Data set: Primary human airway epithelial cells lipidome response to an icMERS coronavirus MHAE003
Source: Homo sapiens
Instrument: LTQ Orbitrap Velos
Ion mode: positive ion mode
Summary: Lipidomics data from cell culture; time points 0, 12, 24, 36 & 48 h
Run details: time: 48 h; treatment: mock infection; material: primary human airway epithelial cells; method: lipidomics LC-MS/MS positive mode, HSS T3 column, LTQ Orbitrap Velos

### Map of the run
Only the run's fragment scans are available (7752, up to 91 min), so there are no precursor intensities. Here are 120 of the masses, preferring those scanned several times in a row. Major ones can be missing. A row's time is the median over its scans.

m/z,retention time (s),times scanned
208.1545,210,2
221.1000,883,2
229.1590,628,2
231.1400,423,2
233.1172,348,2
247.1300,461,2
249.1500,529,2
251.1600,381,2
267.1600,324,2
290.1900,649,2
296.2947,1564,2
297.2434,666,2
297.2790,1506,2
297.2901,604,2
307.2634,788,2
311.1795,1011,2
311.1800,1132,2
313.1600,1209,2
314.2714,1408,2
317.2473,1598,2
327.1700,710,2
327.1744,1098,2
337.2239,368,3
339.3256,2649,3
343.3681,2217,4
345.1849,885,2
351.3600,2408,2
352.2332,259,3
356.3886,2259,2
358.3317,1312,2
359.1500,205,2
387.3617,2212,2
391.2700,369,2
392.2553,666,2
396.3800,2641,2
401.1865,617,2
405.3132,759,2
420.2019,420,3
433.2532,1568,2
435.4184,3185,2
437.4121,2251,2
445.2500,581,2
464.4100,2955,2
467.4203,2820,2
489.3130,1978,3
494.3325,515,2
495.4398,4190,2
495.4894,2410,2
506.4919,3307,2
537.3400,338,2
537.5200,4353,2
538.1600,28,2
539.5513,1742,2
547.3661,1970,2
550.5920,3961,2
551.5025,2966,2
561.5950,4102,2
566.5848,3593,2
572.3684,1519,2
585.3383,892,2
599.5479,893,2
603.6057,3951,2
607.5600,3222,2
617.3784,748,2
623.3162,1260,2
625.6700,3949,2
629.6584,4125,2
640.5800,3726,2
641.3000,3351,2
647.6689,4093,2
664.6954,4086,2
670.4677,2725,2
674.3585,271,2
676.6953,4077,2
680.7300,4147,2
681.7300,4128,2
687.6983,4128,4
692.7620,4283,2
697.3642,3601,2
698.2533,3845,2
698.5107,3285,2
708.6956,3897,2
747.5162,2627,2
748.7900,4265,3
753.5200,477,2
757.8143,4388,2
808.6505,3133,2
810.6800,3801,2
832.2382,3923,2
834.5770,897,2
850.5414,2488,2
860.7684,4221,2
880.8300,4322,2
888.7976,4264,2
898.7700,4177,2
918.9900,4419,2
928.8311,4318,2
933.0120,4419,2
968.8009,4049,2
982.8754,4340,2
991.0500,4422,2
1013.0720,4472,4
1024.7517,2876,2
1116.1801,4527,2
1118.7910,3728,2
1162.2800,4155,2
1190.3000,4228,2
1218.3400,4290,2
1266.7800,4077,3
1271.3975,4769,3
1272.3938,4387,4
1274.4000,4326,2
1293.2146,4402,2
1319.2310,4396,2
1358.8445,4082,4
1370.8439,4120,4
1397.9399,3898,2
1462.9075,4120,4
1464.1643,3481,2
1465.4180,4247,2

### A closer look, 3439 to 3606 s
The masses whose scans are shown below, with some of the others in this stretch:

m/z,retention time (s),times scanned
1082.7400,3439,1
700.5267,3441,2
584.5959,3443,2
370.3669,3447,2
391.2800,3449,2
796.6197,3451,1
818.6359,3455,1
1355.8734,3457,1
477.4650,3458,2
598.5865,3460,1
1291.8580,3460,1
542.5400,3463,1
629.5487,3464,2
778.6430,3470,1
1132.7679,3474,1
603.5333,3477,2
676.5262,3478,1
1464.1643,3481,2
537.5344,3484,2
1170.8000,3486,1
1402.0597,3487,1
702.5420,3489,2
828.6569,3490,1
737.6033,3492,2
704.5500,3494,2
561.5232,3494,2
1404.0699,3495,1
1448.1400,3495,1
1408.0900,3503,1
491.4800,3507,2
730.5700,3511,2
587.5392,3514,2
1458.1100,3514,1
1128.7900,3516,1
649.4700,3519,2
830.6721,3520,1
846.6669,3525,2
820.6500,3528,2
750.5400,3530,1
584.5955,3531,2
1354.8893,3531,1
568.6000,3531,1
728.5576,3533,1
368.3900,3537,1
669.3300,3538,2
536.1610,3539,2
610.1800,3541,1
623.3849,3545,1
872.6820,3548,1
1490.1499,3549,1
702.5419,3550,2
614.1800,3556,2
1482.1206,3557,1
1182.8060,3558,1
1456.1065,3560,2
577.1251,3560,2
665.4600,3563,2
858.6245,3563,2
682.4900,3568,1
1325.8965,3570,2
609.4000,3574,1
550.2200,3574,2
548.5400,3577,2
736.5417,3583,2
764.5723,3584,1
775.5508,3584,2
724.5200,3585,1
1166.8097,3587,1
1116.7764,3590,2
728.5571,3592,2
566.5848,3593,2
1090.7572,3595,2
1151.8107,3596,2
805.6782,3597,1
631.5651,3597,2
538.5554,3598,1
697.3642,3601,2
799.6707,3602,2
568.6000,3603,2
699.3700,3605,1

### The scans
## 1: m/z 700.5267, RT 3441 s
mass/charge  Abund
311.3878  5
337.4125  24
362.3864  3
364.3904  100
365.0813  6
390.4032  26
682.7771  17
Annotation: Best ion formula, uncertain: C39H75NO7P+. A better scan would help confirm this.

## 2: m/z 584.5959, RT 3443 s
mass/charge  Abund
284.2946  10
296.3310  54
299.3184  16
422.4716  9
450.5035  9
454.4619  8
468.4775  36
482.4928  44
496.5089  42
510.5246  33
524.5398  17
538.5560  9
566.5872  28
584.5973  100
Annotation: Best ion formula, uncertain: C37H78NO3+. (p = 0.64).
Peaks:
- 584.5973 = C37H78NO3+ precursor
- 566.5872 = C37H76NO2+ loss of H2O
- 538.5560 = C35H72NO2+ loss of C2H6O
- 524.5398 = C34H70NO2+ loss of C3H8O
- 510.5246 = C33H68NO2+ loss of C4H10O
- 496.5089 = C32H66NO2+ loss of C5H12O
- 482.4928 = C31H64NO2+ loss of C6H14O
- 468.4775 = C30H62NO2+ loss of C7H16O
- 454.4619 = C29H60NO2+ loss of C8H18O
- 450.5035 = C31H64N+ loss of C6H14O3
- 422.4716 = C29H60N+ loss of C8H18O3
- 296.3310 = C20H42N+
- 284.2946 = C18H38NO+

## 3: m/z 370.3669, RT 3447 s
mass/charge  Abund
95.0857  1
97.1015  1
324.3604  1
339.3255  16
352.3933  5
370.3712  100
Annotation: Precursor loses CH5N to 339.3255. Formula candidates: C23H48NO2+ 0.77. If right, neutral C23H47NO2, [M+H]+. Under C23H48NO2+: assigned product ions: 339.3255 C22H43O2+, 324.3604 C22H46N+, 97.1015 C7H13+. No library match.

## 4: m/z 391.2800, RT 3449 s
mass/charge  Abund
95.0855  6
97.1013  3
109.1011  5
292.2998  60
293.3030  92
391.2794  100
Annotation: Precursor loses H3PO4 to 293.3030. Fragments with one fitting formula: 109.1011 C8H13+, 95.0855 C7H11+. No formula scored well. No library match.

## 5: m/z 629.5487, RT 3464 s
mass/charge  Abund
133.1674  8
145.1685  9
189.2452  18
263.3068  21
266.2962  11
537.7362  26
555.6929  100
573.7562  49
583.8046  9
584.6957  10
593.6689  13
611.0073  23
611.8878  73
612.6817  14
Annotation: Ion formula C41H73O4+; adduct and structure open. A better scan would help confirm this.

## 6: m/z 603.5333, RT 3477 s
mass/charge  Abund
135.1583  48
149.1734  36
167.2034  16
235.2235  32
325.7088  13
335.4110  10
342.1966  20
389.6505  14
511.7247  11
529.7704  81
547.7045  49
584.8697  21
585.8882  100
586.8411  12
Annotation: Ion formula C39H71O4+; adduct and structure open. A better scan would help confirm this.

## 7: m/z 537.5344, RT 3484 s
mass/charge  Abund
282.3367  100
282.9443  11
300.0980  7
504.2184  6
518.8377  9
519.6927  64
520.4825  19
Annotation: Ion formula C34H69N2O2+; adduct and structure open. A better scan would help confirm this. Much of the strong signal is not assigned to this ion.

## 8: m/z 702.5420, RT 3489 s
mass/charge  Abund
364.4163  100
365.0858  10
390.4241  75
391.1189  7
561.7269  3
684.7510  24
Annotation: Best ion formula, uncertain: C39H77NO7P+. Much of the strong signal is not assigned to this ion.

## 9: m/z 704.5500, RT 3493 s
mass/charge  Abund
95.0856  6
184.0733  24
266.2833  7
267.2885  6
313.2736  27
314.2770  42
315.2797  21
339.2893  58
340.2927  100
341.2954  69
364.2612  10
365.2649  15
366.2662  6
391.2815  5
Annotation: Best ion formula, uncertain: C39H77NO7P+. The selected precursor is its M+2 isotope peak. (p = 0.78)

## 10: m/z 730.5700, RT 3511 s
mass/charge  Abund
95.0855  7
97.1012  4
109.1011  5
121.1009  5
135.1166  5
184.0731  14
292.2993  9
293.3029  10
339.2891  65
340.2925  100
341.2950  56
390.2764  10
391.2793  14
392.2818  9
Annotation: Fragments with one fitting formula: 121.1009 C9H13+, 95.0855 C7H11+. No formula scored well. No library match.

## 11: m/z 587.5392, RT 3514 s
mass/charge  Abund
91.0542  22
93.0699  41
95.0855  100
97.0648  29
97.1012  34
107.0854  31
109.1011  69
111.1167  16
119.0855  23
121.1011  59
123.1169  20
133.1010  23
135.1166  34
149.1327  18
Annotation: Best ion formula, uncertain: C39H71O3+. (p = 0.71).
Peaks:
- 149.1327 = C11H17+
- 135.1166 = C10H15+
- 133.1010 = C10H13+
- 123.1169 = C9H15+
- 121.1011 = C9H13+
- 119.0855 = C9H11+
- 111.1167 = C8H15+
- 109.1011 = C8H13+
- 107.0854 = C8H11+
- 97.1012 = C7H13+
- 97.0648 = C6H9O+
- 95.0855 = C7H11+
- 93.0699 = C7H9+
- 91.0542 = C7H7+

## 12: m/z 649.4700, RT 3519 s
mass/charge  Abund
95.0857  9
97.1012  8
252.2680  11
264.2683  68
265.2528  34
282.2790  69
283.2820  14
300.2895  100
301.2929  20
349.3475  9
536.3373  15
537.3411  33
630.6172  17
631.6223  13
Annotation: Fragments with one fitting formula: 97.1012 C7H13+, 95.0857 C7H11+. No formula scored well. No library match.

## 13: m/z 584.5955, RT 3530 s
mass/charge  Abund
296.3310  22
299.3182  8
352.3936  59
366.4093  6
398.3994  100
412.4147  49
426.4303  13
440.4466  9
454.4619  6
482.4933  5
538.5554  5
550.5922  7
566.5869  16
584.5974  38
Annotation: Best ion formula, uncertain: C37H78NO3+. (p = 0.77).
Peaks:
- 584.5974 = C37H78NO3+ precursor
- 566.5869 = C37H76NO2+ loss of H2O
- 538.5554 = C35H72NO2+ loss of C2H6O
- 482.4933 = C31H64NO2+ loss of C6H14O
- 454.4619 = C29H60NO2+ loss of C8H18O
- 440.4466 = C28H58NO2+ loss of C9H20O
- 426.4303 = C27H56NO2+ loss of C10H22O
- 412.4147 = C26H54NO2+ loss of C11H24O
- 398.3994 = C25H52NO2+ loss of C12H26O
- 366.4093 = C25H52N+
- 352.3936 = C24H50N+
- 296.3310 = C20H42N+

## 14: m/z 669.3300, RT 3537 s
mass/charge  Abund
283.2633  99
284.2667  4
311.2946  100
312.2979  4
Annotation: Best ion formula, uncertain: C34H55O9P2+. This spectrum alone may not be enough to confirm it. (p = 0.58).
Possible structures for C34H54O9P2 [M+H]+ (probability):
- COP(=O)(OCC1(CO)COP(=O)(Oc2ccc(C(C)(C)C)cc2C(C)(C)C)OC1)Oc1ccc(C(C)(C)C)cc1C(C)(C)C (in silico) 10%
- something else 90%
Peaks:
- 311.2946 = C20H39O2+
- 283.2633 = C18H35O2+

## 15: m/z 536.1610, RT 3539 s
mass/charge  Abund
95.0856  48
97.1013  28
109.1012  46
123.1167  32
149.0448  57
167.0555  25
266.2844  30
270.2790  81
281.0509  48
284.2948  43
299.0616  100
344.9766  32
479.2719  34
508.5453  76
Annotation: Fragments with one fitting formula: 123.1167 C9H15+, 109.1012 C8H13+, 97.1013 C7H13+, 95.0856 C7H11+. No formula scored well. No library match.

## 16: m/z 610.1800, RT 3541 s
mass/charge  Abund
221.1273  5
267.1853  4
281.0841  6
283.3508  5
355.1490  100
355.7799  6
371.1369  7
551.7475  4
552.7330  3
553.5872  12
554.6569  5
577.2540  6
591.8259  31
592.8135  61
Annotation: Reads as siloxane background ion. A better scan would help confirm this. (p = 0.81)

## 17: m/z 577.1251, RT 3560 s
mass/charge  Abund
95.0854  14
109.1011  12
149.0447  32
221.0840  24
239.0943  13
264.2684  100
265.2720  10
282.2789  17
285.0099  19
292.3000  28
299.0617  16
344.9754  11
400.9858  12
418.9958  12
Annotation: Fragments with one fitting formula: 109.1011 C8H13+, 95.0854 C7H11+. No formula scored well. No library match.

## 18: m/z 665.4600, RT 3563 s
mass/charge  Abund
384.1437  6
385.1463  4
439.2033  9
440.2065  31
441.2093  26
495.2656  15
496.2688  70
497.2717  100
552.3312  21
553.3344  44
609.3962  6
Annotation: Best ion formula, uncertain: C42H64O4P+. The selected precursor is its M+2 isotope peak.

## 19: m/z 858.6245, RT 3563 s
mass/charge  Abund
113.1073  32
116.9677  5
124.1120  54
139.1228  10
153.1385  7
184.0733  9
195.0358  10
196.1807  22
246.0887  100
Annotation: Fragments with one fitting formula: 153.1385 C9H17N2+, 139.1228 C8H15N2+, 124.1120 C8H14N+, 113.1073 C6H13N2+. No formula scored well. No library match.

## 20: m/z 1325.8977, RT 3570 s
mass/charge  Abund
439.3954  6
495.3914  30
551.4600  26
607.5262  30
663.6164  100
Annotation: Best ion formula, uncertain: C84H127O8P2+. Another ion of the same compound would help confirm this. Much of the strong signal is not assigned to this ion.

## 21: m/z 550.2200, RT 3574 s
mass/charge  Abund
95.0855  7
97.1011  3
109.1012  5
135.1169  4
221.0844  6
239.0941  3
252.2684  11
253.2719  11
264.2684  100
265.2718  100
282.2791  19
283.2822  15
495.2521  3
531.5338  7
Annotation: Fragments with one fitting formula: 109.1012 C8H13+, 95.0855 C7H11+. No formula scored well. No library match.

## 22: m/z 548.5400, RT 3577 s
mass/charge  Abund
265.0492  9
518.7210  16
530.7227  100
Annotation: Ion formula C36H70NO2+; adduct and structure open. A better scan would help confirm this. Much of the strong signal is not assigned to this ion.

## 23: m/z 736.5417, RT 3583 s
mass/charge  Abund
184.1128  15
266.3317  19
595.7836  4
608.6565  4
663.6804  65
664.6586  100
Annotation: Best ion formula, uncertain: C51H71NNaO+. A better scan would help confirm this. Much of the strong signal is not assigned to this ion.

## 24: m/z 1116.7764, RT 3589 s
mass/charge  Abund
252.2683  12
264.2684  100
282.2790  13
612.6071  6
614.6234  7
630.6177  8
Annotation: Tentatively iGb3Cer d18:1/24:1, CCCCCCCCC=CCCCCCCCCCCCCCC(=O)NC(COC1OC(CO)C(OC2OC(CO)C(O)C(OC3OC(CO)C(O)C(O)C3O)C2O)C(O)C1O)C(O)C=CCCCCCCCCCCCCC or a related isomer (C60H111NO18, [M+H-H2O]+). (p = 0.51).
Peaks:
- 630.6177 = C42H80NO2+
- 614.6234 = C42H80NO+
- 282.2790 = C18H36NO+
- 264.2684 = C18H34N+
- 252.2683 = C17H34N+

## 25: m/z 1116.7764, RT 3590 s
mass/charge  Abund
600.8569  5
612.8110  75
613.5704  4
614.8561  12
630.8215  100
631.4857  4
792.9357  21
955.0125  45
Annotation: Best ion formula, uncertain: C60H110NO17+. A better scan would help confirm this. Much of the strong signal is not assigned to this ion.

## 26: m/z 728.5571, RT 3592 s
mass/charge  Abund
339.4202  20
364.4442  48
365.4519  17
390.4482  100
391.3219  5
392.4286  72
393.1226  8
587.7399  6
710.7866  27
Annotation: Best ion formula, uncertain: C41H79NO7P+. Much of the strong signal is not assigned to this ion.

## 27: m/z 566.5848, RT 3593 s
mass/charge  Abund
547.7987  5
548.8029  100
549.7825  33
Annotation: Ion formula C37H76NO2+; adduct and structure open. A better scan would help confirm this.

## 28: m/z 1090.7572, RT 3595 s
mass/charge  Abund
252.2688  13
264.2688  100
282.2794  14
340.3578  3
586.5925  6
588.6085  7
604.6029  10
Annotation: Tentatively CCCCCCCCCCCCCC=CC(O)C(COC1OC(COC2OC(CO)C(OC3OC(CO)C(O)C(O)C3O)C(O)C2O)C(O)C(O)C1O)NC(=O)CCCCCCCCCCCCCCCCCCCCC or a related isomer (C58H109NO18, [M+H-H2O]+). (p = 0.53). Class: Sphingolipids.
Possible structures for C58H109NO18 [M+H-H2O]+ (probability):
- CCCCCCCCCCCCCC=CC(O)C(COC1OC(CO)C(OC2OC(CO)C(OC3OC(CO)C(O)C(O)C3O)C(O)C2O)C(O)C1O)NC(=O)CCCCCCCCCCCCCCCCCCCCC 5%
- CCCCCCCCCCCCCC=CC(O)C(COC1OC(COC2OC(CO)C(OC3OC(CO)C(O)C(O)C3O)C(O)C2O)C(O)C(O)C1O)NC(=O)CCCCCCCCCCCCCCCCCCCCC 5%
- something else 90%
Peaks:
- 604.6029 = C40H78NO2+
- 282.2794 = C18H36NO+
- 264.2688 = C18H34N+
- 252.2688 = C17H34N+

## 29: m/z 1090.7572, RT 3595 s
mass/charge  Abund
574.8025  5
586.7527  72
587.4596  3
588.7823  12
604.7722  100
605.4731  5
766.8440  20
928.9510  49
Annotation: Ion formula C58H108NO17+; adduct and structure open. A better scan would help confirm this. Much of the strong signal is not assigned to this ion.

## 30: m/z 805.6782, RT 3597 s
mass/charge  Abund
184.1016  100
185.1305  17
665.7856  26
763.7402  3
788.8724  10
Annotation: Best ion formula, uncertain: C45H94N2O7P+. A better scan would help confirm this. (p = 0.74)

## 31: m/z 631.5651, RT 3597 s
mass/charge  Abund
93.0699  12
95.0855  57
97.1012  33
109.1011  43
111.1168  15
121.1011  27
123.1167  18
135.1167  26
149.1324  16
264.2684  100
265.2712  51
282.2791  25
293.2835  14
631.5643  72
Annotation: Best ion formula, uncertain: C41H75O4+. A better scan would help confirm this. (p = 0.89).
Peaks:
- 631.5643 = C41H75O4+ precursor
- 293.2835 = C20H37O+
- 149.1324 = C11H17+
- 135.1167 = C10H15+
- 123.1167 = C9H15+
- 121.1011 = C9H13+
- 111.1168 = C8H15+
- 109.1011 = C8H13+
- 97.1012 = C7H13+
- 95.0855 = C7H11+
- 93.0699 = C7H9+

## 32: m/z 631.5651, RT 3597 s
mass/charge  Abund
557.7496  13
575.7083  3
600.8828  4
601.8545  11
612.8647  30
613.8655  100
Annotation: Best ion formula, uncertain: C41H75O4+. Much of the strong signal is not assigned to this ion.

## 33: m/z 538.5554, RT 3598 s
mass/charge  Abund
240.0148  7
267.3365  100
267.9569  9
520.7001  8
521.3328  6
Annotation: Best ion formula, uncertain: C35H72NO2+. A better scan would help confirm this. Much of the strong signal is not assigned to this ion.

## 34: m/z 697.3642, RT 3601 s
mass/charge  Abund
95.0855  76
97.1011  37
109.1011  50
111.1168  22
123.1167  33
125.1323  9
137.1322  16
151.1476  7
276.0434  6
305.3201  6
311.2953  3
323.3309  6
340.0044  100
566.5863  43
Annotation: Fragments with one fitting formula: 151.1476 C11H19+, 137.1322 C10H17+, 125.1323 C9H17+, 123.1167 C9H15+, 111.1168 C8H15+, 109.1011 C8H13+, 97.1011 C7H13+, 95.0855 C7H11+. No formula scored well. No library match.

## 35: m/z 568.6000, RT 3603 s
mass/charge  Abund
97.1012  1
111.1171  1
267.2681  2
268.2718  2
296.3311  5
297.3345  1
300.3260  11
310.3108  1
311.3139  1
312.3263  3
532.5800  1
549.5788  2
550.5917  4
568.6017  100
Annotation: Ion C37H78NO2+, likely [M+H]+ of C37H77NO2; structure open. A better scan would help confirm this. (p = 0.72).
Peaks:
- 568.6017 = C37H78NO2+ precursor
- 550.5917 = C37H76NO+ loss of H2O
- 532.5800 = C37H74N+ loss of 2 H2O
- 312.3263 = C20H42NO+
- 310.3108 = C20H40NO+
- 300.3260 = C19H42NO+
- 296.3311 = C20H42N+
- 267.2681 = C18H35O+
- 111.1171 = C8H15+
- 97.1012 = C7H13+

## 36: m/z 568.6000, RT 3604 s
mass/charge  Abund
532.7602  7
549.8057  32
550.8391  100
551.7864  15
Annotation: Ion formula C37H78NO2+; adduct and structure open. A better scan would help confirm this.

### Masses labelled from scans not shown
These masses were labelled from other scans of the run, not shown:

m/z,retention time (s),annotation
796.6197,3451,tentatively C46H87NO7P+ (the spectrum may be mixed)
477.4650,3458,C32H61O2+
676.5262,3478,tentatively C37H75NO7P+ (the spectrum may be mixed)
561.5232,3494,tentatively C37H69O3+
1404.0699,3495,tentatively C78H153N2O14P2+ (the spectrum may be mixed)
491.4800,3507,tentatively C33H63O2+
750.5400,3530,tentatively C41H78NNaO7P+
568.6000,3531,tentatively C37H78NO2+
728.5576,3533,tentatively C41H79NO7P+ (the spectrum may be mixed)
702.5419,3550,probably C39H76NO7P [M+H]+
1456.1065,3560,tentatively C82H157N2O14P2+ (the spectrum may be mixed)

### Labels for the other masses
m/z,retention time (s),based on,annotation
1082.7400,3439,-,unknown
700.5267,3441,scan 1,tentatively C39H75NO7P+
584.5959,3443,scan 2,tentatively C37H78NO3+
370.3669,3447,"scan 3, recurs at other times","unknown (perhaps background, or a peak's tail)"
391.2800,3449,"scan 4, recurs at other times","unknown (perhaps background, or a peak's tail)"
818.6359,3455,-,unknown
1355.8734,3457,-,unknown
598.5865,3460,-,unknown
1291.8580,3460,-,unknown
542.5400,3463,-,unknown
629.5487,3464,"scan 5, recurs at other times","probably C41H73O4+ (perhaps background, or a peak's tail)"
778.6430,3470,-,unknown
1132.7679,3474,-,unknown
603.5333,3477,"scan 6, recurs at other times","probably C39H71O4+ (perhaps background, or a peak's tail)"
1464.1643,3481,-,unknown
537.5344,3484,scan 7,probably C34H69N2O2+ (the spectrum may be mixed)
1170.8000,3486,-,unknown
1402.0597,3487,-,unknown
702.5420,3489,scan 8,tentatively C39H77NO7P+ (the spectrum may be mixed)
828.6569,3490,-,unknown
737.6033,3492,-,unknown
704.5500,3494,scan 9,perhaps an isotope peak of C39H77NO7P+
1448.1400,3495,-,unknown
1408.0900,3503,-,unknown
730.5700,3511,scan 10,unknown
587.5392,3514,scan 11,tentatively C39H71O3+
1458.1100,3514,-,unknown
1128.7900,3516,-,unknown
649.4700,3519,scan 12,unknown
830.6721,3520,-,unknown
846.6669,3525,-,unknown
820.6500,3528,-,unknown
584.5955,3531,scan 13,tentatively C37H78NO3+
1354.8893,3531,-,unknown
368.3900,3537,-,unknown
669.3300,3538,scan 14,tentatively C34H55O9P2+
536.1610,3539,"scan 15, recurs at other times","unknown (perhaps background, or a peak's tail)"
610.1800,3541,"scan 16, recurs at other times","probably a siloxane background ion (perhaps background, or a peak's tail)"
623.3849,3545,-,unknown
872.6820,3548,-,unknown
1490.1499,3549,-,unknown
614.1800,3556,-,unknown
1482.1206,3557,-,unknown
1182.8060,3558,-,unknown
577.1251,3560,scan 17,unknown
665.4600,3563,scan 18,perhaps an isotope peak of C42H64O4P+
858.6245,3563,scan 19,unknown
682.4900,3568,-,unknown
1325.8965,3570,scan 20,tentatively C84H127O8P2+ (the spectrum may be mixed)
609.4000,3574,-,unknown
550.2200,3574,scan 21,unknown
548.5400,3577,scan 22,probably C36H70NO2+ (the spectrum may be mixed)
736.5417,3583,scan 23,tentatively C51H71NNaO+ (the spectrum may be mixed)
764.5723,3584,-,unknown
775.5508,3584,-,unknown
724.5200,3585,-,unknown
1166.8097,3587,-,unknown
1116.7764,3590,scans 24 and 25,"tentatively iGb3Cer d18:1/24:1 or an isomer, C60H111NO18 [M+H-H2O]+"
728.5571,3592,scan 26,tentatively C41H79NO7P+ (the spectrum may be mixed)
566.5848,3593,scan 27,probably C37H76NO2+
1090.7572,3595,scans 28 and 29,"tentatively CCCCCCCCCCCCCC=CC(O)C(COC1OC(COC2OC(CO)C(OC3OC(CO)C(O)C(O)C3O)C(O)C2O)C(O)C(O)C1O)NC(=O)CCCCCCCCCCCCCCCCCCCCC or an isomer, C58H109NO18 [M+H-H2O]+"
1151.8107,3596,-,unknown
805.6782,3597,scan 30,tentatively C45H94N2O7P+
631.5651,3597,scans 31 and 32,tentatively C41H75O4+
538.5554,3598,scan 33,tentatively C35H72NO2+ (the spectrum may be mixed)
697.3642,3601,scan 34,unknown
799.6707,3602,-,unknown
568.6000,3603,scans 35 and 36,probably C37H77NO2 [M+H]+
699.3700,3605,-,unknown